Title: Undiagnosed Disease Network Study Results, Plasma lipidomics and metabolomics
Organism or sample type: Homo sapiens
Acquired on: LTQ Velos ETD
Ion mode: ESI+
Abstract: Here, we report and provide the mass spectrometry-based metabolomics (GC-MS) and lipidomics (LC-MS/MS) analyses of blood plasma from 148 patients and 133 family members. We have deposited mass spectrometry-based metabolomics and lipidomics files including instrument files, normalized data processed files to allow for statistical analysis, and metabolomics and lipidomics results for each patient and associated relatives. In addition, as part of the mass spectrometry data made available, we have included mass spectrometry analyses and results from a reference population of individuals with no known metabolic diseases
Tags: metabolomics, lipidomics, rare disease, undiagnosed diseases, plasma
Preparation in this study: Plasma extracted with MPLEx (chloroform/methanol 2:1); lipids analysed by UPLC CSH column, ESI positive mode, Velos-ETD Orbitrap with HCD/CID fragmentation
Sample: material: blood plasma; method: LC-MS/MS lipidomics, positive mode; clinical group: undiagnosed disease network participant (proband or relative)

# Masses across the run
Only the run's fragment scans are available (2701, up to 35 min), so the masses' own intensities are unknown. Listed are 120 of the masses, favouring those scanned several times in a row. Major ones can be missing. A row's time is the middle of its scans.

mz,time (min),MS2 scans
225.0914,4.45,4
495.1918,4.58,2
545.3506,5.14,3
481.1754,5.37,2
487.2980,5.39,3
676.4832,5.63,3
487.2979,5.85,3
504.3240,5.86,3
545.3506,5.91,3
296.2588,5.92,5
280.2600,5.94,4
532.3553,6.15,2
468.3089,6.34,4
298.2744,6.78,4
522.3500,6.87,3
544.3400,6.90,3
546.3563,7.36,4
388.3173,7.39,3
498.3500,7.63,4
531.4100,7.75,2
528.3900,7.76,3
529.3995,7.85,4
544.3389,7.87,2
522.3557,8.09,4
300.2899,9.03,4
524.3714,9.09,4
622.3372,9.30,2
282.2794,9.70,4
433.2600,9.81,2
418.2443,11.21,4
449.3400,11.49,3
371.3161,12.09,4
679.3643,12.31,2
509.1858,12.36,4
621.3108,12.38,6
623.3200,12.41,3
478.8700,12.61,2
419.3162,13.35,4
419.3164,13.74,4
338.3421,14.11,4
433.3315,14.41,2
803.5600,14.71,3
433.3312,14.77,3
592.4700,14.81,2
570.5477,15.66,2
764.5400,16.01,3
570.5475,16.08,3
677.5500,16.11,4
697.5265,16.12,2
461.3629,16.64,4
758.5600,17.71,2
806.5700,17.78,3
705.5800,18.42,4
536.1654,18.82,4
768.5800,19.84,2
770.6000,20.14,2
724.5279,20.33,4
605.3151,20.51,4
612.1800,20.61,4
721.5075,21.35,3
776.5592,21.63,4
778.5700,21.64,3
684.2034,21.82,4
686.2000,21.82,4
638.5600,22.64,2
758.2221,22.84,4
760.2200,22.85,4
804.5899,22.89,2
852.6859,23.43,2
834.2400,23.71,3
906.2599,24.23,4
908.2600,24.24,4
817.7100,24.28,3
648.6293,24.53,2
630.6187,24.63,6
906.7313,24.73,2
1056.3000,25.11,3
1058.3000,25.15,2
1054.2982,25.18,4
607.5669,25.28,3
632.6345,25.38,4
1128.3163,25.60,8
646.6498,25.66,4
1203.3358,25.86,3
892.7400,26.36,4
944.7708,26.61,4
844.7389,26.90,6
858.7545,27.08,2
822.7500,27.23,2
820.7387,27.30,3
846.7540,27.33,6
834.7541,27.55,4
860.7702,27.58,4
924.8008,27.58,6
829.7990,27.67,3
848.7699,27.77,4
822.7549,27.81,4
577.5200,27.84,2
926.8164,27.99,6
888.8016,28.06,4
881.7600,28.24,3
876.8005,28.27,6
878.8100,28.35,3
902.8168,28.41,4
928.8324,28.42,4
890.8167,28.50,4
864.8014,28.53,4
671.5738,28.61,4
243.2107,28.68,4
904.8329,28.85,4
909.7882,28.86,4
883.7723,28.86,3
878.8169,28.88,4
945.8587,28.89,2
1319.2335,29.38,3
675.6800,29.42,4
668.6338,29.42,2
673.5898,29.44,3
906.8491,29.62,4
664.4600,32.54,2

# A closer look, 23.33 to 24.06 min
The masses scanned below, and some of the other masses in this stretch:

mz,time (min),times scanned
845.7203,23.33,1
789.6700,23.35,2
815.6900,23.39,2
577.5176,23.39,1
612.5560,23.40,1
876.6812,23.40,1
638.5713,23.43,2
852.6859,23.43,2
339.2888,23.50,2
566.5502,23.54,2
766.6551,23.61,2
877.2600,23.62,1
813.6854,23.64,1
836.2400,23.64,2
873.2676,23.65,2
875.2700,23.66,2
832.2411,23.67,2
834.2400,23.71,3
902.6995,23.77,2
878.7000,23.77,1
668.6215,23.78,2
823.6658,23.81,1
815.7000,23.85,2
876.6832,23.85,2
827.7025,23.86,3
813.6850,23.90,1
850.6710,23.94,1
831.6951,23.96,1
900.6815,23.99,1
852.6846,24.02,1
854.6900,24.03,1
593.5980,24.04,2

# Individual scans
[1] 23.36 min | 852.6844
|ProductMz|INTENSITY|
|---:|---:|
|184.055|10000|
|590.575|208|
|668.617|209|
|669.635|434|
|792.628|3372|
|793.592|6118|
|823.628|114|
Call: Ion formula probably C50H95NO7P+. A better scan would help confirm this. Some main peaks are unassigned, so the spectrum may be mixed.

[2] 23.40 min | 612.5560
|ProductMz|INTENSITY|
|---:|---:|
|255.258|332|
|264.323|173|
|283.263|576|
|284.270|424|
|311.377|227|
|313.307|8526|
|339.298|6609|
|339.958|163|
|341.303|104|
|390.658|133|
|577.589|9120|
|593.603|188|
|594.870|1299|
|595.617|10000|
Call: Ion formula C37H74NO5+; adduct and structure open. A better scan would help confirm this. Some main peaks are unassigned, so the spectrum may be mixed.

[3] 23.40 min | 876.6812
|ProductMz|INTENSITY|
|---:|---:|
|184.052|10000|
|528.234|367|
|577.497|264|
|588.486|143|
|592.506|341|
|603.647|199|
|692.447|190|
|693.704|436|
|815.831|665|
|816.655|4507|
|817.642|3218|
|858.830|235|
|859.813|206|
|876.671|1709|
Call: A weak lead: PC O-44:6, C52H94NO7P, [M+H]+. A better scan would help confirm this.

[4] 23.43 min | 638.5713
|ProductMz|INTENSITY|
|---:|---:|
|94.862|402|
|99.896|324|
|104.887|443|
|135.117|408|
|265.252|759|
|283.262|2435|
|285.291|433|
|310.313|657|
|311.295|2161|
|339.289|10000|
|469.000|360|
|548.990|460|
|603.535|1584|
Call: DG 18:1_18:1, C39H72O5, [M+NH4]+; diacylglycerol by its class-specific fragments.

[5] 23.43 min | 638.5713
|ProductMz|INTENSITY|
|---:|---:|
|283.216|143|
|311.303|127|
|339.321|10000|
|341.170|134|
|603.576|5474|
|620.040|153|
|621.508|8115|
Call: Ion formula probably C39H76NO5+. A better scan would help confirm this. Some main peaks are unassigned, so the spectrum may be mixed.

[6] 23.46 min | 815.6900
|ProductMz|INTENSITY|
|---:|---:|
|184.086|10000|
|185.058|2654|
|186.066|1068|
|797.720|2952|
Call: A weak lead: SM 42:2;O2, C47H93N2O6P, [M+H]+. What was isolated is the M+2 isotope of that ion.

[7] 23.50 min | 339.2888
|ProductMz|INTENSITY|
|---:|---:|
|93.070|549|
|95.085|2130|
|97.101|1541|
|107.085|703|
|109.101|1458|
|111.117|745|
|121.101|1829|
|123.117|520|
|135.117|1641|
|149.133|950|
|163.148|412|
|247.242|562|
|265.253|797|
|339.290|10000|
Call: Likely formula C21H40O4 ([M+H-H2O]+, ion C21H39O3+).

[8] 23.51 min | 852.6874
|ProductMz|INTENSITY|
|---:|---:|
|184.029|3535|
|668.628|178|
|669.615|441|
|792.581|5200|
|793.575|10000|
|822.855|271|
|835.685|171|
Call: Ion formula probably C50H95NO7P+. A better scan would help confirm this. Some main peaks are unassigned, so the spectrum may be mixed.

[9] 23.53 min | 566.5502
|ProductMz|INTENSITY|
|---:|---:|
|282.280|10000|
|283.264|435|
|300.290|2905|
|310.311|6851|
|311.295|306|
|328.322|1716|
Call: Likely formula C36H71NO3 ([M+H]+, ion C36H72NO3+). Class: Fatty Acyls.
Candidates for C36H71NO3 [M+H]+, with the chance of each:
N-hexadecanoyl-N-(2-hydroxyethyl)octadecanamide, CCCCCCCCCCCCCCCCCC(=O)N(CCO)C(=O)CCCCCCCCCCCCCCC, p=0.06
CCCCCCCCCCCCCCCCCC(=O)NCCOC(=O)CCCCCCCCCCCCCCC (in silico), p=0.03
CCCCCCCCCCCCCCCCCC(=O)OCCNC(=O)CCCCCCCCCCCCCCC (in silico), p=0.03
not listed, p=0.88

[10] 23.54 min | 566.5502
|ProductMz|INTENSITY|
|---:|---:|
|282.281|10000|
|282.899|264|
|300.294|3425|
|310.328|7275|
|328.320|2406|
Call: Ion formula probably C36H72NO3+.

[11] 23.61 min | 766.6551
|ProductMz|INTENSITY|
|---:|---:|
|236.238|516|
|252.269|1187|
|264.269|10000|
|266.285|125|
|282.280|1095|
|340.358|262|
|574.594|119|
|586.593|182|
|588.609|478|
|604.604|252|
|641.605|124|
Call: Likely formula C46H89NO8 ([M+H-H2O]+, ion C46H88NO7+). Class: Sphingolipids.

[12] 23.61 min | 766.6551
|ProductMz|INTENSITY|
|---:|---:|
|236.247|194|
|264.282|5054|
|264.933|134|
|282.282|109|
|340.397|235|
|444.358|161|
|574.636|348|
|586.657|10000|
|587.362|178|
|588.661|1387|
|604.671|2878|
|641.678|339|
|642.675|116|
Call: Ion formula C46H88NO7+; adduct and structure open. A better scan would help confirm this.

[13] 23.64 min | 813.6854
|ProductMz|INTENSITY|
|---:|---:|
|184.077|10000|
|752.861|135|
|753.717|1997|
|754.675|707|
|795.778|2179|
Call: Probably SM 42:2;O2, C47H93N2O6P, as [M+H]+.

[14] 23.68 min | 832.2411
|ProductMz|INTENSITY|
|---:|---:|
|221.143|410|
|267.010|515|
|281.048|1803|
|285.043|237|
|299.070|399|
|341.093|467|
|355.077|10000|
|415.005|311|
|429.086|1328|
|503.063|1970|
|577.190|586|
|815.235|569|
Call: Likely siloxane background ion. A better scan would help confirm this.

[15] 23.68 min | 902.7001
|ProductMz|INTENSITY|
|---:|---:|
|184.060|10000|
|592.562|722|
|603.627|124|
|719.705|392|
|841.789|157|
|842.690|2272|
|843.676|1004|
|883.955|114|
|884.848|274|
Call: A weak lead: PC O-46:7, C54H96NO7P, [M+H]+. A better scan would help confirm this.

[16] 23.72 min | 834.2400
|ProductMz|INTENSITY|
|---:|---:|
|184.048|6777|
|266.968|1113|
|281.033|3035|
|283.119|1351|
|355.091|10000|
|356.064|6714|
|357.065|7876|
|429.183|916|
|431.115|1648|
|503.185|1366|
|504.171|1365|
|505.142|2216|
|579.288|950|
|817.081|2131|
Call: Likely siloxane background ion. A better scan would help confirm this.

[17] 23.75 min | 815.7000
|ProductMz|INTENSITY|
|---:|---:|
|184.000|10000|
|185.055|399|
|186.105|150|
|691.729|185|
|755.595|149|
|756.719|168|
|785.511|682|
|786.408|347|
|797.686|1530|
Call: A weak lead: SM 42:1;O2, C47H95N2O6P, [M+H]+. A better scan would help confirm this.

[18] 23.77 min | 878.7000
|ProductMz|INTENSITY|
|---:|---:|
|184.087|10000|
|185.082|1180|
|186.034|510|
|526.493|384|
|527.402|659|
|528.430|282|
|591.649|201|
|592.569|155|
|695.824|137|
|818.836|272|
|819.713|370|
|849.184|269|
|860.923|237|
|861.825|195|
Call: Ion formula probably C52H97NO7P+. A better scan would help confirm this.

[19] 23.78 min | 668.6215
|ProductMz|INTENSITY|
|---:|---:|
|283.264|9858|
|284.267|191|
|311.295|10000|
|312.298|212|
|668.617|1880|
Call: Ion formula probably C41H82NO5+.

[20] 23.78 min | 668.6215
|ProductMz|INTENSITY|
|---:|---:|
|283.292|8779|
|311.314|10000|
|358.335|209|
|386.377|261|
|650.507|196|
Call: Ion formula probably C41H82NO5+. A better scan would help confirm this. Some main peaks are unassigned, so the spectrum may be mixed.

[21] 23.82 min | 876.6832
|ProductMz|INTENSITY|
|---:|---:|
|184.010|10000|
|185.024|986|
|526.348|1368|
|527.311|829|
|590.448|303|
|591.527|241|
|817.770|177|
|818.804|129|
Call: Ion formula probably C52H95NO7P+. A better scan would help confirm this. Some main peaks are unassigned, so the spectrum may be mixed.

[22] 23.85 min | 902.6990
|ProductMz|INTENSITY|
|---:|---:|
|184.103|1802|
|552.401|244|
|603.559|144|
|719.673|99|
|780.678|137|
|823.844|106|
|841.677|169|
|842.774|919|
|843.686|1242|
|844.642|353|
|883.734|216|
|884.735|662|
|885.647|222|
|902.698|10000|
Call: Ion formula probably C54H97NO7P+. A better scan would help confirm this.

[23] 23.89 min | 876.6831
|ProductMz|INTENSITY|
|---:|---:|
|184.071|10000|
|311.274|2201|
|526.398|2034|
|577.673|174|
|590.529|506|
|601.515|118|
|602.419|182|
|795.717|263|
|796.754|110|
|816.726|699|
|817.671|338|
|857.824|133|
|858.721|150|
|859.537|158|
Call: Ion formula probably C52H95NO7P+.

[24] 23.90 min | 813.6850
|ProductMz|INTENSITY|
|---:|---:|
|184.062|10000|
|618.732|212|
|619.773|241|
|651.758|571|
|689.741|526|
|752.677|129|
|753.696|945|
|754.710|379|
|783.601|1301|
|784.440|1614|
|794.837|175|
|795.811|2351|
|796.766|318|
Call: Probably SM 42:2;O2, C47H93N2O6P, as [M+H]+. A better scan would help confirm this.

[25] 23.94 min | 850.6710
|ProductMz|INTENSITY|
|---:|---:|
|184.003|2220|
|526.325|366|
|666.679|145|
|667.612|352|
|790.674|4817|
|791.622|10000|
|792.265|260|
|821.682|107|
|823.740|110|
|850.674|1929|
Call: A weak lead: PC O-42:5, C50H92NO7P, [M+H]+. A better scan would help confirm this.

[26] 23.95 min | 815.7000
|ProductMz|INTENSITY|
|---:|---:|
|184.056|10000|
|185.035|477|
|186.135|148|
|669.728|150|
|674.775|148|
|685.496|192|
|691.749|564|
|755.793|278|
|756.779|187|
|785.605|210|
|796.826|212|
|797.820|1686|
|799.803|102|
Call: Ion formula probably C47H96N2O6P+. Some main peaks are unassigned, so the spectrum may be mixed.

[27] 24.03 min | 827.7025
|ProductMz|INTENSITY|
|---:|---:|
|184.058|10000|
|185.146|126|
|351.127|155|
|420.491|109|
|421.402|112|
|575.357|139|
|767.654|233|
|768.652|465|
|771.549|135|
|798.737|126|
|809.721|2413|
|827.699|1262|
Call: Ion formula probably C48H96N2O6P+. A better scan would help confirm this. Some main peaks are unassigned, so the spectrum may be mixed.

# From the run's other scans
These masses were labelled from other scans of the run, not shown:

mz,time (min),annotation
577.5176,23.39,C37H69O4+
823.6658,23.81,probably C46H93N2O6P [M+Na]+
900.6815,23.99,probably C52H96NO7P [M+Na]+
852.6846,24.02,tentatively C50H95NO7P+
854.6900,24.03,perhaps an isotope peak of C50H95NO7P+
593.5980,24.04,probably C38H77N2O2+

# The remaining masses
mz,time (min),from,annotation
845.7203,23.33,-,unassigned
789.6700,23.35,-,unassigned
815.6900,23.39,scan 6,perhaps an isotope peak of C47H94N2O6P+
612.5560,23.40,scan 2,probably C37H74NO5+ (the spectrum may be mixed)
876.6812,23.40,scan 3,"tentatively PC O-44:6, C52H94NO7P [M+H]+"
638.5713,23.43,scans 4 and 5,"DG 18:1_18:1, C39H72O5 [M+NH4]+"
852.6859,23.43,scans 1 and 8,tentatively C50H95NO7P+ (the spectrum may be mixed)
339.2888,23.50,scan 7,probably C21H40O4 [M+H-H2O]+
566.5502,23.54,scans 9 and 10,probably C36H71NO3 [M+H]+
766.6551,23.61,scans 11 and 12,probably C46H89NO8 [M+H-H2O]+
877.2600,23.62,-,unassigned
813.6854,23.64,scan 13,"likely SM 42:2;O2, C47H93N2O6P [M+H]+"
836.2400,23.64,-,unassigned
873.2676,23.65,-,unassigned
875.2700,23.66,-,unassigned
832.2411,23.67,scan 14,probably a siloxane background ion
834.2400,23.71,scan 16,probably a siloxane background ion
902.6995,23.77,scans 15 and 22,"tentatively PC O-46:7, C54H96NO7P [M+H]+"
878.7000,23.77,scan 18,tentatively C52H97NO7P+
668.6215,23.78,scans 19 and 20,tentatively C41H82NO5+
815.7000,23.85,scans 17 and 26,"tentatively SM 42:1;O2, C47H95N2O6P [M+H]+"
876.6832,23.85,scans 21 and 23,tentatively C52H95NO7P+ (the spectrum may be mixed)
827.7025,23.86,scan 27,tentatively C48H96N2O6P+ (the spectrum may be mixed)
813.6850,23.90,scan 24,"likely SM 42:2;O2, C47H93N2O6P [M+H]+"
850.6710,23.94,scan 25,"tentatively PC O-42:5, C50H92NO7P [M+H]+"
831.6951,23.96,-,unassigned